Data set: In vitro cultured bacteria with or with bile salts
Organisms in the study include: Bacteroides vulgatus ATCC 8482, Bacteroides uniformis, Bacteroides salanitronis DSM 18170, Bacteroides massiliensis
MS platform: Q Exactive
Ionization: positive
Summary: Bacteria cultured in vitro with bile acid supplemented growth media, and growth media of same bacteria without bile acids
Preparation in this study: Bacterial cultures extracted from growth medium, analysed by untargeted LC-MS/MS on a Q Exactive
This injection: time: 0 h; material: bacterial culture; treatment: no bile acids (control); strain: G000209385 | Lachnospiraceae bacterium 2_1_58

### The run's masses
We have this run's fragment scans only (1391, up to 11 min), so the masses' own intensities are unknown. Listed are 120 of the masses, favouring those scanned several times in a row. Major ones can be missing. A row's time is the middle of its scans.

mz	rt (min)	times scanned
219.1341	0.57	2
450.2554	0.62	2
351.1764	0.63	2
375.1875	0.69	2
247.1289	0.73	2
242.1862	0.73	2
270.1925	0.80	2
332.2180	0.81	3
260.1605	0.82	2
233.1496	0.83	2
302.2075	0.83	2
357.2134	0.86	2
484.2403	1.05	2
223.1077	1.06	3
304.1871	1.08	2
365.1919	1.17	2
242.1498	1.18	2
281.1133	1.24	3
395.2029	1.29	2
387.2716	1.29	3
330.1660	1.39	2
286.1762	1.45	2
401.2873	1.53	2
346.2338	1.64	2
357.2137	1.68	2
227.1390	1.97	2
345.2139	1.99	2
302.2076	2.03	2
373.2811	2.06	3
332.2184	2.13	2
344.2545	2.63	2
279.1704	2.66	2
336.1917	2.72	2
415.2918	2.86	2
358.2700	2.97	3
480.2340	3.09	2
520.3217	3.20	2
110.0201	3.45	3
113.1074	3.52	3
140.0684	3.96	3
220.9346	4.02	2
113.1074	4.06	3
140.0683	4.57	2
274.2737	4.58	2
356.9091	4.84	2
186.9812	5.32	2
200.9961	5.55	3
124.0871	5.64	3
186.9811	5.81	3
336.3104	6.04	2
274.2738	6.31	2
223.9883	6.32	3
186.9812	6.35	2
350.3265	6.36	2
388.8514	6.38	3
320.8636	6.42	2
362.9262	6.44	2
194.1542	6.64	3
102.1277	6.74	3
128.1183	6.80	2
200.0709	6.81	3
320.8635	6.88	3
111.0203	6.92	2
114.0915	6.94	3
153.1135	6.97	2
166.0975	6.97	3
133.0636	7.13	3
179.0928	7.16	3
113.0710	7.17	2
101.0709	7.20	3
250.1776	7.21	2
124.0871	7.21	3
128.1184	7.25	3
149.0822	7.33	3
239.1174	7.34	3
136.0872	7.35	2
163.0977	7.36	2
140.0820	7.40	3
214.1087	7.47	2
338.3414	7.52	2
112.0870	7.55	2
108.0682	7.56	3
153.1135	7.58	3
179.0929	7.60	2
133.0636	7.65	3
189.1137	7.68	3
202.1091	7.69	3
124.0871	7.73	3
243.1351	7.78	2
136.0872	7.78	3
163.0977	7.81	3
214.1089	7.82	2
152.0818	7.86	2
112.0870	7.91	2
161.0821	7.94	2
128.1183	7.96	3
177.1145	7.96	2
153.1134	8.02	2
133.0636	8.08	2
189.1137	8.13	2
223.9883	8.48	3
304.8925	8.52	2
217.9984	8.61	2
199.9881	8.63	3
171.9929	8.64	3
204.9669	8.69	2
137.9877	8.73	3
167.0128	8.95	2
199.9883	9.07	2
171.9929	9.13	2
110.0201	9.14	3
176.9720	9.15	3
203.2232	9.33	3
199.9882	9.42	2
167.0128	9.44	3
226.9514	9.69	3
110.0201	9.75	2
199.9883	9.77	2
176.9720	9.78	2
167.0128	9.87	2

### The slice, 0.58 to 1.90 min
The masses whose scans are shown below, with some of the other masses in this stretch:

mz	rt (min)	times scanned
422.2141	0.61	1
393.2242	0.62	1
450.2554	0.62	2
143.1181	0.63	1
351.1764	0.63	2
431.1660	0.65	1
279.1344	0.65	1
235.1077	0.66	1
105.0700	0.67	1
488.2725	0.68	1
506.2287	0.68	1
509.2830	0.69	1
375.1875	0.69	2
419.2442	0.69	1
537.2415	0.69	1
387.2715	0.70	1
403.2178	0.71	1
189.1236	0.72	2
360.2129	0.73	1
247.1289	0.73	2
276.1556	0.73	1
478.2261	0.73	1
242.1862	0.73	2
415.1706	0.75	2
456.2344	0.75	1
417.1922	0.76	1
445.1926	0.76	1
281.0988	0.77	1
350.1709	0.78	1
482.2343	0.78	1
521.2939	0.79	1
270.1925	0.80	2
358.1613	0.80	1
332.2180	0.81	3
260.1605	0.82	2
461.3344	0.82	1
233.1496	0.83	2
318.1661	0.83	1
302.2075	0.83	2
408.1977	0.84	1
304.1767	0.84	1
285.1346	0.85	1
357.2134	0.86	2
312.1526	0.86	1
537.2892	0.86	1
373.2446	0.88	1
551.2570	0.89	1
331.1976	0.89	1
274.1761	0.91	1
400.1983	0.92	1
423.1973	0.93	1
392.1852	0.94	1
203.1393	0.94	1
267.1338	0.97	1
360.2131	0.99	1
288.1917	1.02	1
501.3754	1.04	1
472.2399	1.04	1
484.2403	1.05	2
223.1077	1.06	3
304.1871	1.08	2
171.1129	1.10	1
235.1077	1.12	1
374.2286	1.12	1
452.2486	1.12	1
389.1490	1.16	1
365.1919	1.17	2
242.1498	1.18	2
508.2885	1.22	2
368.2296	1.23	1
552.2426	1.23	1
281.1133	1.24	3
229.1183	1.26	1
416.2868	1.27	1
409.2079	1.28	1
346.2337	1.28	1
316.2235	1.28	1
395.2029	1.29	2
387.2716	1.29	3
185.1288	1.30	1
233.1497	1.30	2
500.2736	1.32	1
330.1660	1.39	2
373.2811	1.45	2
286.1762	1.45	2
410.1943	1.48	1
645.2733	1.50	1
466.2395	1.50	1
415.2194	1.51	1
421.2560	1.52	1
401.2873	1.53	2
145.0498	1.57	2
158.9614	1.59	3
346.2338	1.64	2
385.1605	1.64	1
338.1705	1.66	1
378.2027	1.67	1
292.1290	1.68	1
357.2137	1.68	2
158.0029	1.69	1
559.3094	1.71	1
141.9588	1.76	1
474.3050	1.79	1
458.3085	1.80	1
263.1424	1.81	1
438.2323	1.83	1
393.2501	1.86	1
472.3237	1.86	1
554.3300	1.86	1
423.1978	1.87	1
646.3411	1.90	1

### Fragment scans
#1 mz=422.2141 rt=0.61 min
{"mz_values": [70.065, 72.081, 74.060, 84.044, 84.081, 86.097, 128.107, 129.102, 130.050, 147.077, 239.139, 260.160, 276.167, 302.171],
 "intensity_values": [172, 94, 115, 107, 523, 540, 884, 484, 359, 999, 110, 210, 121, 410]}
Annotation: Likely formula C17H31N3O9 ([M+H]+, ion C17H32N3O9+). (p = 0.78).
Fragment ions:
  m/z 70.065 C4H8N+
  m/z 72.081 C4H10N+
  m/z 74.060 C3H8NO+
  m/z 84.044 C4H6NO+
  m/z 84.081 C5H10N+
  m/z 86.097 C5H12N+
  m/z 128.107 C7H14NO+
  m/z 129.102 C6H13N2O+
  m/z 130.050 C5H8NO3+
  m/z 147.077 C5H11N2O3+
  m/z 239.139 C12H19N2O3+ (C5H13NO6 lost)
  m/z 260.160 C11H22N3O4+ (C6H10O5 lost)
  m/z 302.171 C13H24N3O5+ (C4H8O4 lost)

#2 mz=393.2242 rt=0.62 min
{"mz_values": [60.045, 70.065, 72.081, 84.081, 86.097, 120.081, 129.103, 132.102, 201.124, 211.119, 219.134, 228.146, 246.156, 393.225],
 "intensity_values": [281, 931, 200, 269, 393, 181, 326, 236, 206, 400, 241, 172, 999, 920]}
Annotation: [M+H]+ of C18H28N6O4; a weak lead is Ala-Arg-Phe, CC(N)C(=O)NC(CCCN=C(N)N)C(=O)NC(Cc1ccccc1)C(=O)O or something close to it. (p = 0.52). Likely class: Polypeptides.
Fragment ions:
  m/z 60.045 C2H6NO+
  m/z 70.065 C4H8N+
  m/z 72.081 C4H10N+
  m/z 84.081 C5H10N+
  m/z 86.097 C5H12N+
  m/z 120.081 C8H10N+
  m/z 129.103 C6H13N2O+
  m/z 132.102 C6H14NO2+
  m/z 201.124 C9H17N2O3+ (C9H12N4O lost)
  m/z 211.119 C9H15N4O2+ (C9H14N2O2 lost)
  m/z 219.134 C9H19N2O4+ (C9H10N4 lost)
  m/z 228.146 C9H18N5O2+ (C9H11NO2 lost)
  m/z 246.156 C9H20N5O3+ (C9H9NO lost)
  m/z 393.225 precursor
Ranked candidates for C18H28N6O4 [M+H]+:
  Ala-Arg-Phe, CC(N)C(=O)NC(CCCN=C(N)N)C(=O)NC(Cc1ccccc1)C(=O)O (0.18)
  Phe-Ala-Arg, CC(NC(=O)C(N)Cc1ccccc1)C(=O)NC(CCCNC(=N)N)C(=O)O (0.12)
  none of these (0.70)

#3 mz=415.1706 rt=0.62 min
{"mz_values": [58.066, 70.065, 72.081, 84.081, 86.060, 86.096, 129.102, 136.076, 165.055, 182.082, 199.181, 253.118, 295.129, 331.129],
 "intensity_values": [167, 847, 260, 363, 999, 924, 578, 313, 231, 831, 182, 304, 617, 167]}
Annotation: Likely formula C18H26N2O9 ([M+H]+, ion C18H27N2O9+). (p = 0.78).
Fragment ions:
  m/z 58.066 C3H8N+
  m/z 70.065 C4H8N+
  m/z 72.081 C4H10N+
  m/z 84.081 C5H10N+
  m/z 86.060 C4H8NO+
  m/z 86.096 C5H12N+
  m/z 129.102 C6H13N2O+
  m/z 136.076 C8H10NO+
  m/z 165.055 C9H9O3+
  m/z 182.082 C9H12NO3+
  m/z 199.181 C11H23N2O+
  m/z 253.118 C12H17N2O4+ (C6H10O5 lost)
  m/z 295.129 C14H19N2O5+ (C4H8O4 lost)
  m/z 331.129 C17H19N2O5+
Ranked candidates for C18H26N2O9 [M+H]+:
  CC(NC1OC(CO)C(O)C(O)C1O)C(=O)NC(Cc1ccc(O)cc1)C(=O)O (in silico) (0.13)
  none of these (0.87)

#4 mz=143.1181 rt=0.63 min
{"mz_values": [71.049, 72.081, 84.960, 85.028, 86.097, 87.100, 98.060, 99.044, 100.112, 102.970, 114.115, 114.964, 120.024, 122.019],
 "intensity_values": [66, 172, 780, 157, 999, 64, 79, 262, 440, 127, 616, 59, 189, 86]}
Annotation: Tentative composition C7H15N2O+. This scan alone may not settle the call. (p = 0.80).
Fragment ions:
  m/z 71.049 C4H7O+ (C3H8N2 lost)
  m/z 72.081 C4H10N+ (C3H5NO lost)
  m/z 86.097 C5H12N+ (C2H3NO lost)
  m/z 98.060 C5H8NO+ (C2H7N lost)
  m/z 100.112 C6H14N+ (HNCO lost)

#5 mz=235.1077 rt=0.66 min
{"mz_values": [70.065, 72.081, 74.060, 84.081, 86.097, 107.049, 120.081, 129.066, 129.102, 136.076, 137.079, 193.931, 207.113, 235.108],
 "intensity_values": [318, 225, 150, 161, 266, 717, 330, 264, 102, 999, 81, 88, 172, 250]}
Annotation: [M+H]+ of C12H14N2O3; a weak lead is cyclo(L-Tyr-Ala), CC1NC(=O)C(Cc2ccc(O)cc2)NC1=O or something close to it. (p = 0.69).
Fragment ions:
  m/z 70.065 C4H8N+ (C8H7NO3 lost)
  m/z 72.081 C4H10N+ (C8H5NO3 lost)
  m/z 74.060 C3H8NO+ (C9H7NO2 lost)
  m/z 84.081 C5H10N+ (C7H5NO3 lost)
  m/z 107.049 C7H7O+ (C5H8N2O2 lost)
  m/z 120.081 C8H10N+ (C4H5NO3 lost)
  m/z 129.066 C5H9N2O2+ (C7H6O lost)
  m/z 136.076 C8H10NO+ (C4H5NO2 lost)
  m/z 207.113 C11H15N2O2+ (CO lost)
  m/z 235.108 precursor

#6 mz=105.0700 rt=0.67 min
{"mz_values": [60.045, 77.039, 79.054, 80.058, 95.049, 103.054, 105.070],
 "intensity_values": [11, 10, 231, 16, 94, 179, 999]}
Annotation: The ion is C8H9+.

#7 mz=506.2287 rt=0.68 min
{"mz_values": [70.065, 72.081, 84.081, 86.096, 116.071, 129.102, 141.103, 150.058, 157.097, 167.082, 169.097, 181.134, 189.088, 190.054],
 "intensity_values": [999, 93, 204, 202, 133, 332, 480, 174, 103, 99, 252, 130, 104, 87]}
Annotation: Likely formula C20H35N5O8S ([M+H]+, ion C20H36N5O8S+). (p = 0.87).
Fragment ions:
  m/z 70.065 C4H8N+
  m/z 72.081 C4H10N+
  m/z 84.081 C5H10N+
  m/z 86.096 C5H12N+
  m/z 116.071 C5H10NO2+
  m/z 129.102 C6H13N2O+
  m/z 141.103 C7H13N2O+
  m/z 150.058 C5H12NO2S+
  m/z 157.097 C7H13N2O2+
  m/z 167.082 C8H11N2O2+
  m/z 169.097 C8H13N2O2+
  m/z 181.134 C10H17N2O+
  m/z 189.088 C7H13N2O4+
  m/z 190.054 C7H12NO3S+
Ranked candidates for C20H35N5O8S [M+H]+:
  CSCCC(NC(=O)C(NC(=O)C(CO)NC(=O)C1CCCN1C(=O)C(C)N)C(C)O)C(=O)O (in silico) (0.19)
  none of these (0.81)

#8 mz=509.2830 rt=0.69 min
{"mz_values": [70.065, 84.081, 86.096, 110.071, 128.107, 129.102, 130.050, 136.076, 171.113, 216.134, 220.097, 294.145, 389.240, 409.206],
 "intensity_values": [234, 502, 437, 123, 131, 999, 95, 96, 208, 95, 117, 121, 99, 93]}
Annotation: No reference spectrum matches. Formula: undetermined. By mass alone: 171.113 C8H15N2O2+, 136.076 C8H10NO+, 130.050 C5H8NO3+, 129.102 C6H13N2O+, 128.107 C7H14NO+, 110.071 C5H8N3+, 86.096 C5H12N+, 84.081 C5H10N+, 70.065 C4H8N+. Possible markers: 86.096 (leucine or isoleucine immonium), 84.081 (lysine or pipecolate immonium), 70.065 (proline immonium).

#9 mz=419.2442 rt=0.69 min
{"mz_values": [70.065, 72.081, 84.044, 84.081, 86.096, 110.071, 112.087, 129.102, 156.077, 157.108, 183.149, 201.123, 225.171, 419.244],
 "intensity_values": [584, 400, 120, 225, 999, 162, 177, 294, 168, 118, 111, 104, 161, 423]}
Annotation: Tentative composition C17H35N6O4S+. (p = 0.67).
Fragment ions:
  m/z 70.065 C4H8N+
  m/z 72.081 C4H10N+
  m/z 84.044 C4H6NO+
  m/z 84.081 C5H10N+
  m/z 86.096 C5H12N+
  m/z 110.071 C5H8N3+
  m/z 112.087 C5H10N3+
  m/z 129.102 C6H13N2O+
  m/z 156.077 C6H10N3O2+
  m/z 157.108 C6H13N4O+
  m/z 183.149 C10H19N2O+
  m/z 201.123 C9H17N2O3+
  m/z 225.171 C11H21N4O+ (C6H14N2O3S lost)
  m/z 419.244 precursor

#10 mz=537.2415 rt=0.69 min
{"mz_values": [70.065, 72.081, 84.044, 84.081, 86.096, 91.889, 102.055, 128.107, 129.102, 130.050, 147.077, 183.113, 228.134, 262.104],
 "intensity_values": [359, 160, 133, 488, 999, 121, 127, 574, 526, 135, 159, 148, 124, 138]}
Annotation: Tentative composition C21H37N4O12+. Another ion of the same compound would help confirm this. (p = 0.58).
Fragment ions:
  m/z 70.065 C4H8N+
  m/z 72.081 C4H10N+
  m/z 84.044 C4H6NO+
  m/z 84.081 C5H10N+
  m/z 86.096 C5H12N+
  m/z 102.055 C4H8NO2+
  m/z 128.107 C7H14NO+
  m/z 129.102 C6H13N2O+
  m/z 130.050 C5H8NO3+
  m/z 147.077 C5H11N2O3+
  m/z 183.113 C9H15N2O2+
  m/z 228.134 C10H18N3O3+
  m/z 262.104 C9H16N3O6+

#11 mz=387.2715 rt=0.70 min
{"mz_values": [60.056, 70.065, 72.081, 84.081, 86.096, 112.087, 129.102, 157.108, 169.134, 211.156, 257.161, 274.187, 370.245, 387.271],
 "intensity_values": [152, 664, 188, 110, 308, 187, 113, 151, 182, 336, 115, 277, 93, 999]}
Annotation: Likely formula C17H34N6O4 ([M+H]+, ion C17H35N6O4+). (p = 0.99).
Fragment ions:
  m/z 70.065 C4H8N+
  m/z 72.081 C4H10N+
  m/z 84.081 C5H10N+
  m/z 86.096 C5H12N+
  m/z 112.087 C5H10N3+
  m/z 129.102 C6H13N2O+
  m/z 157.108 C6H13N4O+
  m/z 169.134 C9H17N2O+
  m/z 211.156 C10H19N4O+ (C7H16N2O3 lost)
  m/z 257.161 C11H21N4O3+ (C6H14N2O lost)
  m/z 274.187 C11H24N5O3+ (C6H11NO lost)
  m/z 370.245 C17H32N5O4+ (NH3 lost)
  m/z 387.271 precursor
Ranked candidates for C17H34N6O4 [M+H]+:
  Arg-Val-Ile, CCC(C)C(NC(=O)C(NC(=O)C(N)CCCN=C(N)N)C(C)C)C(=O)O (0.17)
  Arg-Val-Leu, CC(C)CC(NC(=O)C(NC(=O)C(N)CCCN=C(N)N)C(C)C)C(=O)O (0.09)
  none of these (0.74)

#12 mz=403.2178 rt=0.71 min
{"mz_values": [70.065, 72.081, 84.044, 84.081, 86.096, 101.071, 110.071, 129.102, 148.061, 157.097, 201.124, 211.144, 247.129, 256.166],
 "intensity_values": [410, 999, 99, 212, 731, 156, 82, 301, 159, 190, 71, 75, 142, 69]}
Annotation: Tentative composition C17H31N4O7+. (p = 0.53).
Fragment ions:
  m/z 70.065 C4H8N+
  m/z 72.081 C4H10N+
  m/z 84.044 C4H6NO+
  m/z 84.081 C5H10N+
  m/z 86.096 C5H12N+
  m/z 101.071 C4H9N2O+
  m/z 110.071 C5H8N3+
  m/z 129.102 C6H13N2O+
  m/z 148.061 C5H10NO4+
  m/z 157.097 C7H13N2O2+
  m/z 201.124 C9H17N2O3+
  m/z 211.144 C11H19N2O2+ (C6H12N2O5 lost)
  m/z 247.129 C10H19N2O5+ (C7H12N2O2 lost)
  m/z 256.166 C12H22N3O3+ (C5H9NO4 lost)

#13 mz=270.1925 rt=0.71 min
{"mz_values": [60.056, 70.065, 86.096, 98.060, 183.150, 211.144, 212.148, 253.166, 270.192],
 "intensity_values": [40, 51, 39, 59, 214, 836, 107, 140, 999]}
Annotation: [M+H]+ of C12H23N5O2; a weak lead is cyclo(L-Leu-Arg), CC(C)CC1NC(=O)C(CCCNC(=N)N)NC1=O or something close to it. (p = 0.51). Likely class: Carboxylic acids and derivatives.
Fragment ions:
  m/z 70.065 C4H8N+
  m/z 86.096 C5H12N+ (C7H12N4O2 lost)
  m/z 98.060 C5H8NO+ (C7H16N4O lost)
  m/z 183.150 C10H19N2O+ (C2H5N3O lost)
  m/z 211.144 C11H19N2O2+ (CH5N3 lost)
  m/z 253.166 C12H21N4O2+ (NH3 lost)
  m/z 270.192 precursor
Ranked candidates for C12H23N5O2 [M+H]+:
  cyclo(L-Leu-Arg), CC(C)CC1NC(=O)C(CCCNC(=N)N)NC1=O (0.36)
  CCC(C)C1NC(=O)C(CCCNC(=N)N)NC1=O (in silico) (0.08)
  none of these (0.56)

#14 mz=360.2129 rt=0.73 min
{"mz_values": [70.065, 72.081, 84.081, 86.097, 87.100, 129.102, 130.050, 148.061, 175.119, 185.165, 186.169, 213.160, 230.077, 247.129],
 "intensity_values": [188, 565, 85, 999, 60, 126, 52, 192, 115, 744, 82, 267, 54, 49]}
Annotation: Likely formula C16H29N3O6 ([M+H]+, ion C16H30N3O6+). (p = 0.97).
Fragment ions:
  m/z 70.065 C4H8N+
  m/z 72.081 C4H10N+
  m/z 84.081 C5H10N+
  m/z 86.097 C5H12N+
  m/z 129.102 C6H13N2O+
  m/z 130.050 C5H8NO3+
  m/z 148.061 C5H10NO4+
  m/z 185.165 C10H21N2O+ (C6H9NO5 lost)
  m/z 213.160 C11H21N2O2+ (C5H9NO4 lost)
  m/z 230.077 C8H12N3O5+ (C8H18O lost)
  m/z 247.129 C10H19N2O5+ (C6H11NO lost)
Ranked candidates for C16H29N3O6 [M+H]+:
  Val-Ile-Glu, CCC(C)C(NC(=O)C(N)C(C)C)C(=O)NC(CCC(=O)O)C(=O)O (0.06)
  Leu-Val-Glu, CC(C)CC(N)C(=O)NC(C(=O)NC(CCC(=O)O)C(=O)O)C(C)C (0.04)
  Ile-Val-Glu, CCC(C)C(N)C(=O)NC(C(=O)NC(CCC(=O)O)C(=O)O)C(C)C (0.04)
  none of these (0.86)

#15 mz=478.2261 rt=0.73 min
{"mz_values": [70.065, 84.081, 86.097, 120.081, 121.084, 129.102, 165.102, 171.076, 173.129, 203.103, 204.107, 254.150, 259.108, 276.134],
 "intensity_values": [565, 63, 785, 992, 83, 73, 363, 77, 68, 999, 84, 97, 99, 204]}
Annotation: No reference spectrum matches. Formula: undetermined. By mass alone: 173.129 C8H17N2O2+, 171.076 C7H11N2O3+, 165.102 C9H13N2O+, 129.102 C6H13N2O+, 120.081 C8H10N+, 86.097 C5H12N+, 84.081 C5H10N+, 70.065 C4H8N+. Possible markers: 120.081 (phenylalanine immonium), 86.097 (leucine or isoleucine immonium), 70.065 (proline immonium).

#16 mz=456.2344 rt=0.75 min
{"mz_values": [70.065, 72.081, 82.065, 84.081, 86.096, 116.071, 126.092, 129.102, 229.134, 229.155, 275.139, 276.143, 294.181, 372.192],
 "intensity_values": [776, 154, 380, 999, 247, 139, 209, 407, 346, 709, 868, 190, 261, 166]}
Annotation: Tentative composition C21H34N3O8+. (p = 0.56).
Fragment ions:
  m/z 70.065 C4H8N+
  m/z 72.081 C4H10N+
  m/z 82.065 C5H8N+
  m/z 84.081 C5H10N+
  m/z 86.096 C5H12N+
  m/z 116.071 C5H10NO2+
  m/z 126.092 C7H12NO+
  m/z 129.102 C6H13N2O+
  m/z 229.134 C14H17N2O+
  m/z 229.155 C11H21N2O3+
  m/z 275.139 C15H19N2O3+ (C6H15NO5 lost)
  m/z 294.181 C15H24N3O3+ (C6H10O5 lost)
  m/z 372.192 C20H26N3O4+

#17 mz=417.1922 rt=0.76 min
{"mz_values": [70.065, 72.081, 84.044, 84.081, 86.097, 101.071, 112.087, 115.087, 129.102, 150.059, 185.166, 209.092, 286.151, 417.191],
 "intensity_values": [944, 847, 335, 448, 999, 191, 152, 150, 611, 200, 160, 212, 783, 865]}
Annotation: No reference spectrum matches. Ranked ion formulas (unconfirmed): C24H25N4O3+, score 0.29. By mass alone: 129.102 C6H13N2O+, 115.087 C5H11N2O+, 112.087 C5H10N3+, 101.071 C4H9N2O+, 86.097 C5H12N+, 84.081 C5H10N+, 84.044 C4H6NO+, 72.081 C4H10N+, 70.065 C4H8N+. Possible markers: 86.097 (leucine or isoleucine immonium), 84.081 (lysine or pipecolate immonium), 84.044 (glutamate or glutamine fragment).

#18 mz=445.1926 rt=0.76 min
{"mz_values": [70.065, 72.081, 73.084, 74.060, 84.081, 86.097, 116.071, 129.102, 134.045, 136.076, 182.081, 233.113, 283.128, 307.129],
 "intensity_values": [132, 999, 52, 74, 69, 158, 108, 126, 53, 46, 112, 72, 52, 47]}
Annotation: Likely formula C18H28N4O9 ([M+H]+, ion C18H29N4O9+). (p = 0.81).
Fragment ions:
  m/z 70.065 C4H8N+
  m/z 72.081 C4H10N+
  m/z 74.060 C3H8NO+
  m/z 84.081 C5H10N+
  m/z 86.097 C5H12N+
  m/z 116.071 C5H10NO2+
  m/z 129.102 C6H13N2O+
  m/z 134.045 C4H8NO4+
  m/z 136.076 C8H10NO+
  m/z 182.081 C9H12NO3+
  m/z 233.113 C9H17N2O5+
  m/z 283.128 C13H19N2O5+ (C5H10N2O4 lost)
  m/z 307.129 C15H19N2O5+ (C3H10N2O4 lost)
Ranked candidates for C18H28N4O9 [M+H]+:
  CC(C)C(NC(=O)C(NC(=O)C1CCC(=O)N1)C(C)O)C(=O)NC(CC(=O)O)C(=O)O (in silico) (0.08)
  CC(C)C(NC(=O)C(CCO)NC(=O)C1CCC(=O)N1)C(=O)NC(CC(=O)O)C(=O)O (in silico) (0.04)
  none of these (0.88)

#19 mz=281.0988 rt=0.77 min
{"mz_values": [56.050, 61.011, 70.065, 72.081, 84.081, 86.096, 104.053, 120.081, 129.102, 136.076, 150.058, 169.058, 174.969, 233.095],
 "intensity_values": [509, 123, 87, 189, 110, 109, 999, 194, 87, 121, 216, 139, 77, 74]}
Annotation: Likely H-met-met-oh, CSCCC(N)C(=O)NC(CCSC)C(=O)O or a close isomer (C10H20N2O3S2, [M+H]+). (p = 0.76). Likely class: Carboxylic acids and derivatives.
Fragment ions:
  m/z 56.050 C3H6N+
  m/z 61.011 C2H5S+
  m/z 70.065 C4H8N+
  m/z 72.081 C4H10N+
  m/z 84.081 C5H10N+ (C5H11NO3S2 lost)
  m/z 86.096 C5H12N+ (C5H9NO3S2 lost)
  m/z 104.053 C4H10NS+ (C6H11NO3S lost)
  m/z 120.081 C8H10N+
  m/z 129.102 C6H13N2O+ (C4H8O2S2 lost)
  m/z 136.076 C8H10NO+
  m/z 150.058 C5H12NO2S+ (C5H9NOS lost)
  m/z 233.095 C9H17N2O3S+ (CH4S lost)

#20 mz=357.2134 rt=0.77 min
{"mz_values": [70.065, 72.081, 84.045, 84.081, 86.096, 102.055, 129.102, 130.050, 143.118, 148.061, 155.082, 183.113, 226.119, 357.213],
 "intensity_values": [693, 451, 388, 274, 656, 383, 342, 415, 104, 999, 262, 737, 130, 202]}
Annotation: Likely formula C16H28N4O5 ([M+H]+, ion C16H29N4O5+). (p = 0.90).
Fragment ions:
  m/z 70.065 C4H8N+
  m/z 72.081 C4H10N+
  m/z 84.045 C4H6NO+
  m/z 84.081 C5H10N+
  m/z 86.096 C5H12N+
  m/z 102.055 C4H8NO2+
  m/z 129.102 C6H13N2O+
  m/z 130.050 C5H8NO3+
  m/z 143.118 C7H15N2O+
  m/z 148.061 C5H10NO4+
  m/z 155.082 C7H11N2O2+
  m/z 183.113 C9H15N2O2+ (C7H14N2O3 lost)
  m/z 226.119 C10H16N3O3+ (C6H13NO2 lost)
  m/z 357.213 precursor

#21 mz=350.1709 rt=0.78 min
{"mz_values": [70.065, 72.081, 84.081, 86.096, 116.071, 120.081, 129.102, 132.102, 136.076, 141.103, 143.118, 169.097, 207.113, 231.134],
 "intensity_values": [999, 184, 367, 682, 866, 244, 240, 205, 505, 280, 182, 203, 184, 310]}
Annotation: [M+H]+ of C17H23N3O5; a weak lead is Ala-Tyr-Pro, CC(N)C(=O)NC(Cc1ccc(O)cc1)C(=O)N1CCCC1C(=O)O or something close to it. (p = 0.51).
Fragment ions:
  m/z 70.065 C4H8N+
  m/z 72.081 C4H10N+
  m/z 84.081 C5H10N+
  m/z 86.096 C5H12N+
  m/z 116.071 C5H10NO2+
  m/z 120.081 C8H10N+
  m/z 129.102 C6H13N2O+
  m/z 132.102 C6H14NO2+
  m/z 136.076 C8H10NO+
  m/z 141.103 C7H13N2O+
  m/z 143.118 C7H15N2O+
  m/z 169.097 C8H13N2O2+ (C9H11NO3 lost)
  m/z 207.113 C11H15N2O2+ (C6H9NO3 lost)
  m/z 231.134 C10H19N2O4+ (C7H5NO lost)
Ranked candidates for C17H23N3O5 [M+H]+:
  Ala-Tyr-Pro, CC(N)C(=O)NC(Cc1ccc(O)cc1)C(=O)N1CCCC1C(=O)O (0.11)
  Tyr-Ala-Pro, CC(NC(=O)C(N)Cc1ccc(O)cc1)C(=O)N1CCCC1C(=O)O (0.09)
  none of these (0.80)

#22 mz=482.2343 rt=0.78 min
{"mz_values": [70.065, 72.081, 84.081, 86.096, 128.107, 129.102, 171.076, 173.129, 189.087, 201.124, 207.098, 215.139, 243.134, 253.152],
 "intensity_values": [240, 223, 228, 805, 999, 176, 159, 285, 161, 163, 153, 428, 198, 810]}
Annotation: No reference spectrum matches. Ranked ion formulas (unconfirmed): C19H36N3O11+, score 0.56. Assuming C19H36N3O11+: assigned product ions: 243.134 C11H19N2O4+, 215.139 C10H19N2O3+, 207.098 C7H15N2O5+, 201.124 C9H17N2O3+, 189.087 C7H13N2O4+, 173.129 C8H17N2O2+, 171.076 C7H11N2O3+, 129.102 C6H13N2O+, 128.107 C7H14NO+, 86.096 C5H12N+, 84.081 C5H10N+, 72.081 C4H10N+, 70.065 C4H8N+.

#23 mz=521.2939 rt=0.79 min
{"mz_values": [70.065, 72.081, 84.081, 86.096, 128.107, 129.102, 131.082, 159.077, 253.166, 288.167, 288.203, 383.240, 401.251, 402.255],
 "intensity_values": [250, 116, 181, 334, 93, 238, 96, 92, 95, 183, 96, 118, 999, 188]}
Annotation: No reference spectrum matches. Formula: undetermined. By mass alone: 159.077 C6H11N2O3+, 131.082 C5H11N2O2+, 129.102 C6H13N2O+, 128.107 C7H14NO+, 86.096 C5H12N+, 84.081 C5H10N+, 72.081 C4H10N+, 70.065 C4H8N+. Possible markers: 86.096 (leucine or isoleucine immonium), 84.081 (lysine or pipecolate immonium), 70.065 (proline immonium).

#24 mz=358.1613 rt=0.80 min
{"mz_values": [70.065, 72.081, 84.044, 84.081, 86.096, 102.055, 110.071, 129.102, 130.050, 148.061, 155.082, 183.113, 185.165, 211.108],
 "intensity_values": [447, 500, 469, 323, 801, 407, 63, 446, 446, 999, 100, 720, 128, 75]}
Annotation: Likely formula C15H23N3O7 ([M+H]+, ion C15H24N3O7+). (p = 0.83).
Fragment ions:
  m/z 70.065 C4H8N+
  m/z 72.081 C4H10N+
  m/z 84.044 C4H6NO+
  m/z 84.081 C5H10N+
  m/z 86.096 C5H12N+
  m/z 102.055 C4H8NO2+
  m/z 110.071 C5H8N3+
  m/z 129.102 C6H13N2O+
  m/z 130.050 C5H8NO3+
  m/z 148.061 C5H10NO4+
  m/z 155.082 C7H11N2O2+
  m/z 183.113 C9H15N2O2+ (C6H9NO5 lost)
  m/z 185.165 C10H21N2O+ (C5H3NO6 lost)
  m/z 211.108 C10H15N2O3+ (C5H9NO4 lost)

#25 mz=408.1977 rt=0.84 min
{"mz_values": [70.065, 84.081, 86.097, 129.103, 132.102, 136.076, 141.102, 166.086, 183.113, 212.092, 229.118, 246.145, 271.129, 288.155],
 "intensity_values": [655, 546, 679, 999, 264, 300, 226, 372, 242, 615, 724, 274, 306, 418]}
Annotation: Likely formula C16H29N3O9 ([M+H]+, ion C16H30N3O9+). (p = 0.76).
Fragment ions:
  m/z 70.065 C4H8N+
  m/z 84.081 C5H10N+
  m/z 86.097 C5H12N+
  m/z 129.103 C6H13N2O+
  m/z 132.102 C6H14NO2+
  m/z 136.076 C8H10NO+
  m/z 141.102 C7H13N2O+
  m/z 166.086 C9H12NO2+
  m/z 183.113 C9H15N2O2+
  m/z 212.092 C10H14NO4+ (C6H16N2O5 lost)
  m/z 229.118 C10H17N2O4+ (C6H13NO5 lost)
  m/z 246.145 C10H20N3O4+ (C6H10O5 lost)
  m/z 271.129 C12H19N2O5+ (C4H11NO4 lost)
  m/z 288.155 C12H22N3O5+ (C4H8O4 lost)

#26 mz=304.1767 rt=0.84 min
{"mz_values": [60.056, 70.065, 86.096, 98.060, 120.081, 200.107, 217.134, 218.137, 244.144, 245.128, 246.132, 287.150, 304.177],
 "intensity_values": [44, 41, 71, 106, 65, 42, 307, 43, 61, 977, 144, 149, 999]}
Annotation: Likely N=C(N)NCCCC1NC(=O)C(Cc2ccccc2)NC1=O or a close isomer (C15H21N5O2, [M+H]+). (p = 0.76). Likely class: Carboxylic acids and derivatives.
Fragment ions:
  m/z 70.065 C4H8N+
  m/z 86.096 C5H12N+
  m/z 98.060 C5H8NO+
  m/z 120.081 C8H10N+ (C7H12N4O2 lost)
  m/z 200.107 C13H14NO+ (C2H8N4O lost)
  m/z 217.134 C13H17N2O+ (C2H5N3O lost)
  m/z 244.144 C14H18N3O+ (CH4N2O lost)
  m/z 245.128 C14H17N2O2+ (CH5N3 lost)
  m/z 287.150 C15H19N4O2+ (NH3 lost)
  m/z 304.177 precursor

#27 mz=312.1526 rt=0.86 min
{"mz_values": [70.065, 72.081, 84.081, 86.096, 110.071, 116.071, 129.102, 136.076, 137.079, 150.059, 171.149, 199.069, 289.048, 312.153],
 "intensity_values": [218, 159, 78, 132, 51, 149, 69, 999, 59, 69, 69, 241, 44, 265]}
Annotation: Likely formula C12H23N3O5 ([M+Na]+, ion C12H23N3NaO5+). This scan alone may not settle the call. (p = 0.72).
Fragment ions:
  m/z 70.065 C4H8N+
  m/z 72.081 C4H10N+
  m/z 84.081 C5H10N+
  m/z 86.096 C5H12N+
  m/z 110.071 C5H8N3+
  m/z 116.071 C5H10NO2+ (C7H13N2NaO3 lost)
  m/z 129.102 C6H13N2O+ (C6H10NNaO4 lost)
  m/z 136.076 C8H10NO+
  m/z 171.149 C9H19N2O+ (C3H4NNaO4 lost)
  m/z 199.069 C6H12N2NaO4+ (C6H11NO lost)
  m/z 312.153 precursor

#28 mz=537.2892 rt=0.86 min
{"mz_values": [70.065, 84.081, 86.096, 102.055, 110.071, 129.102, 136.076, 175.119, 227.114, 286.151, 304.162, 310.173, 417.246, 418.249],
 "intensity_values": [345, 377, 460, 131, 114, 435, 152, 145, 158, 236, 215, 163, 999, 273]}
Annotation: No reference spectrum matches. Ranked ion formulas (unconfirmed): C21H41N6O10+, score 0.12. By mass alone: 136.076 C8H10NO+, 129.102 C6H13N2O+, 110.071 C5H8N3+, 102.055 C4H8NO2+, 86.096 C5H12N+, 84.081 C5H10N+, 70.065 C4H8N+. Possible markers: 136.076 (tyrosine immonium), 86.096 (leucine or isoleucine immonium), 84.081 (lysine or pipecolate immonium).

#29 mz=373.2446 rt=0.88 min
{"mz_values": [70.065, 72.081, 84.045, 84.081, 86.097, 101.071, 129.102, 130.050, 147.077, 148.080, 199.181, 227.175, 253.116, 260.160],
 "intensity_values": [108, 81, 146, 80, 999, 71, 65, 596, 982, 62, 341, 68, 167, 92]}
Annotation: [M+H]+ of C17H32N4O5; a weak lead is Ile-Ile-Gln, CCC(C)C(N)C(=O)NC(C(=O)NC(CCC(N)=O)C(=O)O)C(C)CC or something close to it. (p = 0.52).
Fragment ions:
  m/z 70.065 C4H8N+
  m/z 72.081 C4H10N+
  m/z 84.045 C4H6NO+
  m/z 84.081 C5H10N+
  m/z 86.097 C5H12N+
  m/z 101.071 C4H9N2O+
  m/z 129.102 C6H13N2O+
  m/z 130.050 C5H8NO3+
  m/z 147.077 C5H11N2O3+
  m/z 199.181 C11H23N2O+ (C6H10N2O4 lost)
  m/z 227.175 C12H23N2O2+ (C5H10N2O3 lost)
  m/z 260.160 C11H22N3O4+ (C6H11NO lost)
Ranked candidates for C17H32N4O5 [M+H]+:
  Ile-Ile-Gln, CCC(C)C(N)C(=O)NC(C(=O)NC(CCC(N)=O)C(=O)O)C(C)CC (0.12)
  Ile-Leu-Gln, CCC(C)C(N)C(=O)NC(CC(C)C)C(=O)NC(CCC(N)=O)C(=O)O (0.04)
  Leu-Leu-Gln, CC(C)CC(N)C(=O)NC(CC(C)C)C(=O)NC(CCC(N)=O)C(=O)O (0.03)
  none of these (0.81)

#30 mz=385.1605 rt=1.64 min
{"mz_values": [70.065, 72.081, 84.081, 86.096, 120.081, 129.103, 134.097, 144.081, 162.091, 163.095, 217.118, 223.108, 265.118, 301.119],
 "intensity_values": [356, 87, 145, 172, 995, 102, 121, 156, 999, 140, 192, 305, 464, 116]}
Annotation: Likely formula C17H24N2O8 ([M+H]+, ion C17H25N2O8+). (p = 0.79).
Fragment ions:
  m/z 70.065 C4H8N+
  m/z 72.081 C4H10N+
  m/z 84.081 C5H10N+
  m/z 86.096 C5H12N+
  m/z 120.081 C8H10N+
  m/z 129.103 C6H13N2O+
  m/z 134.097 C9H12N+
  m/z 144.081 C10H10N+
  m/z 162.091 C10H12NO+
  m/z 217.118 C9H17N2O4+ (C8H8O4 lost)
  m/z 223.108 C11H15N2O3+ (C6H10O5 lost)
  m/z 265.118 C13H17N2O4+ (C4H8O4 lost)
  m/z 301.119 C16H17N2O4+

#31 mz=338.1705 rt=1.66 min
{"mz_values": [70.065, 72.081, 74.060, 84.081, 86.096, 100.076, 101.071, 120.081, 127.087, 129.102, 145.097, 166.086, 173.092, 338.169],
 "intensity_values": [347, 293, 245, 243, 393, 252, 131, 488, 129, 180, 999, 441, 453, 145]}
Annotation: [M+H]+ of C16H23N3O5; a weak lead is Thr-Ala-Phe, CC(NC(=O)C(N)C(C)O)C(=O)NC(Cc1ccccc1)C(=O)O or something close to it. (p = 0.52).
Fragment ions:
  m/z 70.065 C4H8N+
  m/z 72.081 C4H10N+
  m/z 74.060 C3H8NO+
  m/z 84.081 C5H10N+
  m/z 86.096 C5H12N+
  m/z 100.076 C5H10NO+
  m/z 101.071 C4H9N2O+
  m/z 120.081 C8H10N+
  m/z 127.087 C6H11N2O+
  m/z 129.102 C6H13N2O+
  m/z 145.097 C6H13N2O2+ (C10H11NO3 lost)
  m/z 166.086 C9H12NO2+ (C7H12N2O3 lost)
  m/z 173.092 C7H13N2O3+ (C9H11NO2 lost)
  m/z 338.169 precursor
Ranked candidates for C16H23N3O5 [M+H]+:
  Thr-Ala-Phe, CC(NC(=O)C(N)C(C)O)C(=O)NC(Cc1ccccc1)C(=O)O (0.27)
  Ala-Thr-Phe, CC(N)C(=O)NC(C(=O)NC(Cc1ccccc1)C(=O)O)C(C)O (0.05)
  none of these (0.68)

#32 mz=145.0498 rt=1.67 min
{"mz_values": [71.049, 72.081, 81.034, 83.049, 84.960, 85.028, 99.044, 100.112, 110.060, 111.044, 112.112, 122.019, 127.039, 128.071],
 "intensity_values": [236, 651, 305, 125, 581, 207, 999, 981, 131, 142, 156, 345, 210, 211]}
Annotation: The ion is C6H9O4+. Much of the strong signal is not assigned to this ion.

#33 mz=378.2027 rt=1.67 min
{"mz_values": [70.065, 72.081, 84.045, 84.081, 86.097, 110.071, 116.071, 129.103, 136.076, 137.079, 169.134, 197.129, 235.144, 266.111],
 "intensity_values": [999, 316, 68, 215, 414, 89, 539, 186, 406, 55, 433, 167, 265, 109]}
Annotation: [M+H]+ of C19H27N3O5; a weak lead is Val-Tyr-Pro, CC(C)C(N)C(=O)NC(Cc1ccc(O)cc1)C(=O)N1CCCC1C(=O)O or something close to it. (p = 0.52).
Fragment ions:
  m/z 70.065 C4H8N+
  m/z 72.081 C4H10N+
  m/z 84.045 C4H6NO+
  m/z 84.081 C5H10N+
  m/z 86.097 C5H12N+
  m/z 110.071 C5H8N3+
  m/z 116.071 C5H10NO2+
  m/z 129.103 C6H13N2O+
  m/z 136.076 C8H10NO+
  m/z 169.134 C9H17N2O+
  m/z 197.129 C10H17N2O2+ (C9H11NO3 lost)
  m/z 235.144 C13H19N2O2+ (C6H9NO3 lost)
Ranked candidates for C19H27N3O5 [M+H]+:
  Val-Tyr-Pro, CC(C)C(N)C(=O)NC(Cc1ccc(O)cc1)C(=O)N1CCCC1C(=O)O (0.25)
  Tyr-Val-Pro, CC(C)C(NC(=O)C(N)Cc1ccc(O)cc1)C(=O)N1CCCC1C(=O)O (0.21)
  none of these (0.54)

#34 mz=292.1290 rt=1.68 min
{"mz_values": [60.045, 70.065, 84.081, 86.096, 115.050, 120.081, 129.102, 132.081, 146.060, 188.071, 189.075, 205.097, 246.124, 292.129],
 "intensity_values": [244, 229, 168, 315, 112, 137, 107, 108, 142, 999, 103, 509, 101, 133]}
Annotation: Likely NC(CO)C(=O)NC(Cc1c[nH]c2ccccc12)C(=O)O or a close isomer (C14H17N3O4, [M+H]+). (p = 0.73).
Fragment ions:
  m/z 60.045 C2H6NO+
  m/z 70.065 C4H8N+
  m/z 84.081 C5H10N+
  m/z 86.096 C5H12N+
  m/z 115.050 C4H7N2O2+ (C10H11NO2 lost)
  m/z 120.081 C8H10N+ (C6H8N2O4 lost)
  m/z 129.102 C6H13N2O+ (C8H5NO3 lost)
  m/z 132.081 C9H10N+ (C5H8N2O4 lost)
  m/z 146.060 C9H8NO+ (C5H10N2O3 lost)
  m/z 188.071 C11H10NO2+ (C3H8N2O2 lost)
  m/z 205.097 C11H13N2O2+ (C3H5NO2 lost)
  m/z 246.124 C13H16N3O2+ (CH2O2 lost)
  m/z 292.129 precursor

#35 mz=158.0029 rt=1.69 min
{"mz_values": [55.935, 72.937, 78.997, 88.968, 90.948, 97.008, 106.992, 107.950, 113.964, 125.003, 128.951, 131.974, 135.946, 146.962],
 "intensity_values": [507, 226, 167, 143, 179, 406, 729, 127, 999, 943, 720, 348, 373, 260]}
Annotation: Reads as inorganic or metal-containing ion. (p = 0.80)

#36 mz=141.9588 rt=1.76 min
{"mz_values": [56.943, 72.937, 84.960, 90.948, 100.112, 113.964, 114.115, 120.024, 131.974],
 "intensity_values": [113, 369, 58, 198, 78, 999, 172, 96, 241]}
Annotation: Reads as inorganic or metal-containing ion. (p = 0.80)

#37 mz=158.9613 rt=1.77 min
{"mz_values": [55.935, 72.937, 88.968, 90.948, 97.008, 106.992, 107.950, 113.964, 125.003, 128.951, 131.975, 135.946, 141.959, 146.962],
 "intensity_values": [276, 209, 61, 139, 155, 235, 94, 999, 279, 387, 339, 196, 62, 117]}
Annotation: Reads as salt cluster ion. (p = 0.80)

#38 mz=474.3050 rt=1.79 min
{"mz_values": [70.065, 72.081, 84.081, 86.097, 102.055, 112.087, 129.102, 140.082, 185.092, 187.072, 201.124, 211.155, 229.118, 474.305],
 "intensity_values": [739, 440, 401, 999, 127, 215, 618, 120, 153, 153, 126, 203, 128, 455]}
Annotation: Tentative composition C20H40N7O6+. (p = 0.51).
Fragment ions:
  m/z 70.065 C4H8N+
  m/z 72.081 C4H10N+
  m/z 84.081 C5H10N+
  m/z 86.097 C5H12N+
  m/z 102.055 C4H8NO2+
  m/z 112.087 C5H10N3+
  m/z 129.102 C6H13N2O+
  m/z 140.082 C6H10N3O+
  m/z 185.092 C8H13N2O3+
  m/z 187.072 C7H11N2O4+
  m/z 201.124 C9H17N2O3+
  m/z 211.155 C10H19N4O+
  m/z 229.118 C10H17N2O4+
  m/z 474.305 precursor

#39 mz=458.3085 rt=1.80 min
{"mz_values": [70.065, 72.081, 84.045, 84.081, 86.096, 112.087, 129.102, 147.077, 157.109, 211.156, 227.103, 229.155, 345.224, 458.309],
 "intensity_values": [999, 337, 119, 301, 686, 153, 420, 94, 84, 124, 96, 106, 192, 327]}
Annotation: Tentative composition C20H40N7O5+. (p = 0.72).
Fragment ions:
  m/z 70.065 C4H8N+
  m/z 72.081 C4H10N+
  m/z 84.045 C4H6NO+
  m/z 84.081 C5H10N+
  m/z 86.096 C5H12N+
  m/z 112.087 C5H10N3+
  m/z 129.102 C6H13N2O+
  m/z 147.077 C5H11N2O3+
  m/z 157.109 C6H13N4O+
  m/z 211.156 C10H19N4O+
  m/z 227.103 C10H15N2O4+
  m/z 229.155 C11H21N2O3+
  m/z 345.224 C14H29N6O4+ (C6H11NO lost)
  m/z 458.309 precursor

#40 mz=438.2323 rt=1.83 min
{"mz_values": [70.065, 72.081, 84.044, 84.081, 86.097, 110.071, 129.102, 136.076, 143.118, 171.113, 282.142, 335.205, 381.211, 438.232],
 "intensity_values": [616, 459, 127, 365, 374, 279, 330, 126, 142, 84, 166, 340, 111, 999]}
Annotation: Likely formula C18H33N5O6 ([M+Na]+, ion C18H33N5NaO6+). (p = 0.76).
Fragment ions:
  m/z 70.065 C4H8N+
  m/z 72.081 C4H10N+
  m/z 84.044 C4H6NO+
  m/z 84.081 C5H10N+
  m/z 86.097 C5H12N+
  m/z 110.071 C5H8N3+
  m/z 129.102 C6H13N2O+
  m/z 136.076 C8H10NO+
  m/z 143.118 C7H15N2O+
  m/z 171.113 C8H15N2O2+
  m/z 282.142 C11H21N3NaO4+ (C7H12N2O2 lost)
  m/z 335.205 C15H28N4NaO3+ (C3H5NO3 lost)
  m/z 381.211 C16H30N4NaO5+ (C2H3NO lost)
  m/z 438.232 precursor

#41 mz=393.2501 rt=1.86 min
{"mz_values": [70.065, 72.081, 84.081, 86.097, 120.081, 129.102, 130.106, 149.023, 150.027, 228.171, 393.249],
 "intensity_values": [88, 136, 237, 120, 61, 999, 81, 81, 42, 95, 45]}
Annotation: [M+H]+ of C20H32N4O4; a weak lead is Val-Lys-Phe, CC(C)C(N)C(=O)NC(CCCCN)C(=O)NC(Cc1ccccc1)C(=O)O or something close to it. (p = 0.60).
Fragment ions:
  m/z 70.065 C4H8N+
  m/z 72.081 C4H10N+
  m/z 84.081 C5H10N+
  m/z 86.097 C5H12N+
  m/z 120.081 C8H10N+
  m/z 129.102 C6H13N2O+
  m/z 149.023 C8H5O3+
  m/z 228.171 C11H22N3O2+ (C9H11NO2 lost)
  m/z 393.249 precursor

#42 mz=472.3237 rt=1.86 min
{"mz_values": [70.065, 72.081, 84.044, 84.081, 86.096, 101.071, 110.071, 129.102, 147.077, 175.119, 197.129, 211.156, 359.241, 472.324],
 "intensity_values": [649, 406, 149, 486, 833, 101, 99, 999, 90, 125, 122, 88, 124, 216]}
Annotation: Likely formula C21H41N7O5 ([M+H]+, ion C21H42N7O5+). (p = 0.77).
Fragment ions:
  m/z 70.065 C4H8N+
  m/z 72.081 C4H10N+
  m/z 84.044 C4H6NO+
  m/z 84.081 C5H10N+
  m/z 86.096 C5H12N+
  m/z 101.071 C4H9N2O+
  m/z 110.071 C5H8N3+
  m/z 129.102 C6H13N2O+
  m/z 147.077 C5H11N2O3+
  m/z 175.119 C6H15N4O2+
  m/z 197.129 C10H17N2O2+
  m/z 211.156 C10H19N4O+
  m/z 359.241 C15H31N6O4+ (C6H11NO lost)
  m/z 472.324 precursor

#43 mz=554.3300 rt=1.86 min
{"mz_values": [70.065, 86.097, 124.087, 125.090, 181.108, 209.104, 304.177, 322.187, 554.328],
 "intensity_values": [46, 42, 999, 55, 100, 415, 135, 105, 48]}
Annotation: Likely formula C25H43N7O7 ([M+H]+, ion C25H44N7O7+). (p = 0.79).
Fragment ions:
  m/z 70.065 C4H8N+
  m/z 86.097 C5H12N+
  m/z 124.087 C6H10N3+
  m/z 181.108 C8H13N4O+
  m/z 209.104 C9H13N4O2+
  m/z 554.328 precursor

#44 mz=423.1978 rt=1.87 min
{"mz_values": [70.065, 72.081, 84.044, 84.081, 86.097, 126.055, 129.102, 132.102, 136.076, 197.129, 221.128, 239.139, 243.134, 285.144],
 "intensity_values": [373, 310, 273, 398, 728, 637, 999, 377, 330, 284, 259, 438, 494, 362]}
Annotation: Likely formula C17H30N2O10 ([M+H]+, ion C17H31N2O10+). (p = 0.77).
Fragment ions:
  m/z 70.065 C4H8N+
  m/z 72.081 C4H10N+
  m/z 84.044 C4H6NO+
  m/z 84.081 C5H10N+
  m/z 86.097 C5H12N+
  m/z 126.055 C6H8NO2+
  m/z 129.102 C6H13N2O+
  m/z 132.102 C6H14NO2+
  m/z 136.076 C8H10NO+
  m/z 197.129 C10H17N2O2+
  m/z 221.128 C12H17N2O2+
  m/z 239.139 C12H19N2O3+ (C5H12O7 lost)
  m/z 243.134 C11H19N2O4+ (C6H12O6 lost)
  m/z 285.144 C13H21N2O5+ (C4H10O5 lost)

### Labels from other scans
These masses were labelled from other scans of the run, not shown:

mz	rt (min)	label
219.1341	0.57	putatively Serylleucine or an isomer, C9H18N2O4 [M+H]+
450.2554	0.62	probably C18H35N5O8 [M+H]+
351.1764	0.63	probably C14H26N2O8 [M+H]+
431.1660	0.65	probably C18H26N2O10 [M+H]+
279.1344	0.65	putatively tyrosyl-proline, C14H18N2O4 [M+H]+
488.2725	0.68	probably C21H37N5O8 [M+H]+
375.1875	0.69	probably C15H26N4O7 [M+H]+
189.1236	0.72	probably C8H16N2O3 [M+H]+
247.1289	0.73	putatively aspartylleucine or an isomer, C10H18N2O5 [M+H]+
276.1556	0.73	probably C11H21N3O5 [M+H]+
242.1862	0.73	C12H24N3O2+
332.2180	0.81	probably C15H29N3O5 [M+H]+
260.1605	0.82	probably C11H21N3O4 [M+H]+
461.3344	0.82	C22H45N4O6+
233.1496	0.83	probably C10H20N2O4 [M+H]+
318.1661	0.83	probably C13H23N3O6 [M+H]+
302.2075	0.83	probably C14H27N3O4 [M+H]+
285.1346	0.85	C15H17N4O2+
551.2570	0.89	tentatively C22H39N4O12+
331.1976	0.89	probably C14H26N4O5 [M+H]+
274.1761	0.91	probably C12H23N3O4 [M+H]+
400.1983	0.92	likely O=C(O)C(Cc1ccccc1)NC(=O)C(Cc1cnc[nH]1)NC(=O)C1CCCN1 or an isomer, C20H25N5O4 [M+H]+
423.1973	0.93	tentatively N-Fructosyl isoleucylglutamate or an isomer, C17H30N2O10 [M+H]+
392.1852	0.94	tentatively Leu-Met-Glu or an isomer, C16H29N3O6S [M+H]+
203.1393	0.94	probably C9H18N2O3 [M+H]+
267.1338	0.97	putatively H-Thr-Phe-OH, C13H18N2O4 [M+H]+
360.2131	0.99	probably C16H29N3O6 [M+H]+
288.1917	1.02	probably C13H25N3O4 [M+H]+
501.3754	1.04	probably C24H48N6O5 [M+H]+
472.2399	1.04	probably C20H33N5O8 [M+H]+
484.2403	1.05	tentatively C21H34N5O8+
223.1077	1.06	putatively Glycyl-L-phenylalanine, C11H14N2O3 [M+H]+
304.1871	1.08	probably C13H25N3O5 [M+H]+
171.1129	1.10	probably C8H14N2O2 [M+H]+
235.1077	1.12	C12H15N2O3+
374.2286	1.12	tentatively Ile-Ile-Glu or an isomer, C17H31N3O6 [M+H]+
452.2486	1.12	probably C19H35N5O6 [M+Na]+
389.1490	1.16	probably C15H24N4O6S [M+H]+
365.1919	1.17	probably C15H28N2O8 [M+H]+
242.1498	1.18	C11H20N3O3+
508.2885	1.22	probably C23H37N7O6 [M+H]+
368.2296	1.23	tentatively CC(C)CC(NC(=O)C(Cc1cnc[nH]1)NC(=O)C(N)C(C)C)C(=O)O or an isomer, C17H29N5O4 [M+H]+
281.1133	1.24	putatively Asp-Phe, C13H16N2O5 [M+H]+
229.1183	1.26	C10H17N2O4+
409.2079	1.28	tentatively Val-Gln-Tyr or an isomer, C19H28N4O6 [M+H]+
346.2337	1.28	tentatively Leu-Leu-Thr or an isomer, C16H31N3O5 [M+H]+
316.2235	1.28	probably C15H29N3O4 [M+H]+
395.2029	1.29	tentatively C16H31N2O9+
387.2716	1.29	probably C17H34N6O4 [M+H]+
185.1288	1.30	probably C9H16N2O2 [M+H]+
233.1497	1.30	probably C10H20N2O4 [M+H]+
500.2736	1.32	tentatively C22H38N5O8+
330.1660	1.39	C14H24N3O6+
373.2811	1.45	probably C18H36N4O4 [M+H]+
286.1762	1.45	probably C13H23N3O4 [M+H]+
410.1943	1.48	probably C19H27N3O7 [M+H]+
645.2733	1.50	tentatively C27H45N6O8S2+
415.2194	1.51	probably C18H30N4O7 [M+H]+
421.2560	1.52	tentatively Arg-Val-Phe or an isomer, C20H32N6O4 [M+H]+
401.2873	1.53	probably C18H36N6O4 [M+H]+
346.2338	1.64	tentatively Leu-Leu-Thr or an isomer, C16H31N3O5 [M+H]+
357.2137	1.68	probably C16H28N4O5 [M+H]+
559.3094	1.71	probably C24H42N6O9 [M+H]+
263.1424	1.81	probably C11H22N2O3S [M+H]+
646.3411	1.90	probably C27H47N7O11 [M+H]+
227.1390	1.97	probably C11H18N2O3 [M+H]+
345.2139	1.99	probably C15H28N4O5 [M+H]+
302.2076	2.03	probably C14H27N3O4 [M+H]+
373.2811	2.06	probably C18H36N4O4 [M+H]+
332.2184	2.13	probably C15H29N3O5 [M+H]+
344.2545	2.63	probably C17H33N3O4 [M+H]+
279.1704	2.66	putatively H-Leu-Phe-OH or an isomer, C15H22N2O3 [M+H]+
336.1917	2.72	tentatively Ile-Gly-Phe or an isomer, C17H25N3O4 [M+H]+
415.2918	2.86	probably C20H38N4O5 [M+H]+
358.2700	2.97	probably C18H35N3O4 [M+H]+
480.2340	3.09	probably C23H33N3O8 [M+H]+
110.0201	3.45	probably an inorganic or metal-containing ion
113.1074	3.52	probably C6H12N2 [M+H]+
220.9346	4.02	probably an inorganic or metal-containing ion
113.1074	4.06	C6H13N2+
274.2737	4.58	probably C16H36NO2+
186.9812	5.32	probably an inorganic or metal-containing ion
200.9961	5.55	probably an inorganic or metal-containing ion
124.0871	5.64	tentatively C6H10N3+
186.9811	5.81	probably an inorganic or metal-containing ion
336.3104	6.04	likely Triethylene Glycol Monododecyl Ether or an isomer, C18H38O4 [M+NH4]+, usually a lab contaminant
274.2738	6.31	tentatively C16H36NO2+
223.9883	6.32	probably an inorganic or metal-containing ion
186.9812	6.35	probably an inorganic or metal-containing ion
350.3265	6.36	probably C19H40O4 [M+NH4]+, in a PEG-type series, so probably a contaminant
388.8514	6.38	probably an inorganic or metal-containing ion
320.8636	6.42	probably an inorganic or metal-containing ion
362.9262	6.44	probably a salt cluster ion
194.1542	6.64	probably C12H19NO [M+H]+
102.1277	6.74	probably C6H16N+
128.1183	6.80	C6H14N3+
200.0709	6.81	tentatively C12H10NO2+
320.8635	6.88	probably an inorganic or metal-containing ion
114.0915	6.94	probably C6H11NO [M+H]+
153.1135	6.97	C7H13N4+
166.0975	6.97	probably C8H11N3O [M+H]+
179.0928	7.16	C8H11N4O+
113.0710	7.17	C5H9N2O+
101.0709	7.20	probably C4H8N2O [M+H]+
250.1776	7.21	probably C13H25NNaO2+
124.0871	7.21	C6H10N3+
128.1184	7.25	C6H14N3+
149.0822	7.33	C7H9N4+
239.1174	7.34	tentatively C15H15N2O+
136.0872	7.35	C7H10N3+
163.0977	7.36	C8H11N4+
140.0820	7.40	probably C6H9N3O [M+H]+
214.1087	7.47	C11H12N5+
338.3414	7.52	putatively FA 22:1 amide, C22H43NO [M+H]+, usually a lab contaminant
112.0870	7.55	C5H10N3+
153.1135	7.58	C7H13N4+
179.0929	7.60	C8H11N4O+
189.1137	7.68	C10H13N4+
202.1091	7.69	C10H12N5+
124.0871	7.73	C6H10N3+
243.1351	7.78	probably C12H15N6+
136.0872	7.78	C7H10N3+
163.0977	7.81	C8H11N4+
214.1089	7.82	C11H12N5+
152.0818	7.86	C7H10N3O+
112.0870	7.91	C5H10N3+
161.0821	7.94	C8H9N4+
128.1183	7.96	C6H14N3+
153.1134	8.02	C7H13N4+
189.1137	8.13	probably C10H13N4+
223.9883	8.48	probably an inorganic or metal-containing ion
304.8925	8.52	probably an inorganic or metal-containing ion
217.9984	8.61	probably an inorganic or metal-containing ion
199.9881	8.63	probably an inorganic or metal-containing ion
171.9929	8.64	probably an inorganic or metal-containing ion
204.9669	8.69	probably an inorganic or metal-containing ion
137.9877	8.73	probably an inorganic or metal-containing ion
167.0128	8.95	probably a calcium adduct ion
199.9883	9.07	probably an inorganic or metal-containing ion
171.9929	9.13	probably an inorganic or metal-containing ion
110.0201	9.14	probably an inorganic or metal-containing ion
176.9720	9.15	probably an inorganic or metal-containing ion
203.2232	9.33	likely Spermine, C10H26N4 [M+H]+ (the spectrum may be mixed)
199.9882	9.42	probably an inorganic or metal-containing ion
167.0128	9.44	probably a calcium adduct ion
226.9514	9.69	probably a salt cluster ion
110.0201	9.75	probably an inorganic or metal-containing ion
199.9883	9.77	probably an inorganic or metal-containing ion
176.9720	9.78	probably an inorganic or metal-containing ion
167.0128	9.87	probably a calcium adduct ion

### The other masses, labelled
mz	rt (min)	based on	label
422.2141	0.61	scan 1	probably C17H31N3O9 [M+H]+
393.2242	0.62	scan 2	tentatively Ala-Arg-Phe or an isomer, C18H28N6O4 [M+H]+
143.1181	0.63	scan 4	tentatively C7H15N2O+
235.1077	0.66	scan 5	tentatively cyclo(L-Tyr-Ala) or an isomer, C12H14N2O3 [M+H]+
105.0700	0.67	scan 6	probably C8H9+
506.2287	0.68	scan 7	probably C20H35N5O8S [M+H]+
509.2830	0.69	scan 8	unknown
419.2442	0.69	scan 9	tentatively C17H35N6O4S+
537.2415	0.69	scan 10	tentatively C21H37N4O12+
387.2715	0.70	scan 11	probably C17H34N6O4 [M+H]+
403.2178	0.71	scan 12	tentatively C17H31N4O7+
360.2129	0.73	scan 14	probably C16H29N3O6 [M+H]+
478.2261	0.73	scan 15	unknown
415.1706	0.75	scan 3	probably C18H26N2O9 [M+H]+
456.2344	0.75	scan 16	tentatively C21H34N3O8+
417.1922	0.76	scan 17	unknown
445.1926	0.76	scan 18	probably C18H28N4O9 [M+H]+
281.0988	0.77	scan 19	likely H-met-met-oh or an isomer, C10H20N2O3S2 [M+H]+
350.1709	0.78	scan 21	tentatively Ala-Tyr-Pro or an isomer, C17H23N3O5 [M+H]+
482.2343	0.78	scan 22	unknown
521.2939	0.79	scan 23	unknown
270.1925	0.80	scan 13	tentatively cyclo(L-Leu-Arg) or an isomer, C12H23N5O2 [M+H]+
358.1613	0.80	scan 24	probably C15H23N3O7 [M+H]+
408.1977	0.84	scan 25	probably C16H29N3O9 [M+H]+
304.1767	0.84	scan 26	likely N=C(N)NCCCC1NC(=O)C(Cc2ccccc2)NC1=O or an isomer, C15H21N5O2 [M+H]+
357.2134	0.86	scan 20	probably C16H28N4O5 [M+H]+
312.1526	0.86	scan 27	probably C12H23N3O5 [M+Na]+
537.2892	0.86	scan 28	unknown
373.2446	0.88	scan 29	tentatively Ile-Ile-Gln or an isomer, C17H32N4O5 [M+H]+
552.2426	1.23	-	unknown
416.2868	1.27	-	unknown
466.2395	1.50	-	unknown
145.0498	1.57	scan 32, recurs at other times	probably C6H9O4+ (the spectrum may be mixed) (perhaps background, or a peak's tail)
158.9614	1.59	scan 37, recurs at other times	probably a salt cluster ion (perhaps background, or a peak's tail)
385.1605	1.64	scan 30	probably C17H24N2O8 [M+H]+
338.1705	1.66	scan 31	tentatively Thr-Ala-Phe or an isomer, C16H23N3O5 [M+H]+
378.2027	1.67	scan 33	tentatively Val-Tyr-Pro or an isomer, C19H27N3O5 [M+H]+
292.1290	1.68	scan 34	likely NC(CO)C(=O)NC(Cc1c[nH]c2ccccc12)C(=O)O or an isomer, C14H17N3O4 [M+H]+
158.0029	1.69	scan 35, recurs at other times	probably an inorganic or metal-containing ion (perhaps background, or a peak's tail)
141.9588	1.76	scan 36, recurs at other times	probably an inorganic or metal-containing ion (perhaps background, or a peak's tail)
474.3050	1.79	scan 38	tentatively C20H40N7O6+
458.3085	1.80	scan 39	tentatively C20H40N7O5+
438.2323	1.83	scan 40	probably C18H33N5O6 [M+Na]+
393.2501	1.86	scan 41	tentatively Val-Lys-Phe or an isomer, C20H32N4O4 [M+H]+
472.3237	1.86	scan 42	probably C21H41N7O5 [M+H]+
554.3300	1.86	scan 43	probably C25H43N7O7 [M+H]+
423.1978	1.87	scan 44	probably C17H30N2O10 [M+H]+
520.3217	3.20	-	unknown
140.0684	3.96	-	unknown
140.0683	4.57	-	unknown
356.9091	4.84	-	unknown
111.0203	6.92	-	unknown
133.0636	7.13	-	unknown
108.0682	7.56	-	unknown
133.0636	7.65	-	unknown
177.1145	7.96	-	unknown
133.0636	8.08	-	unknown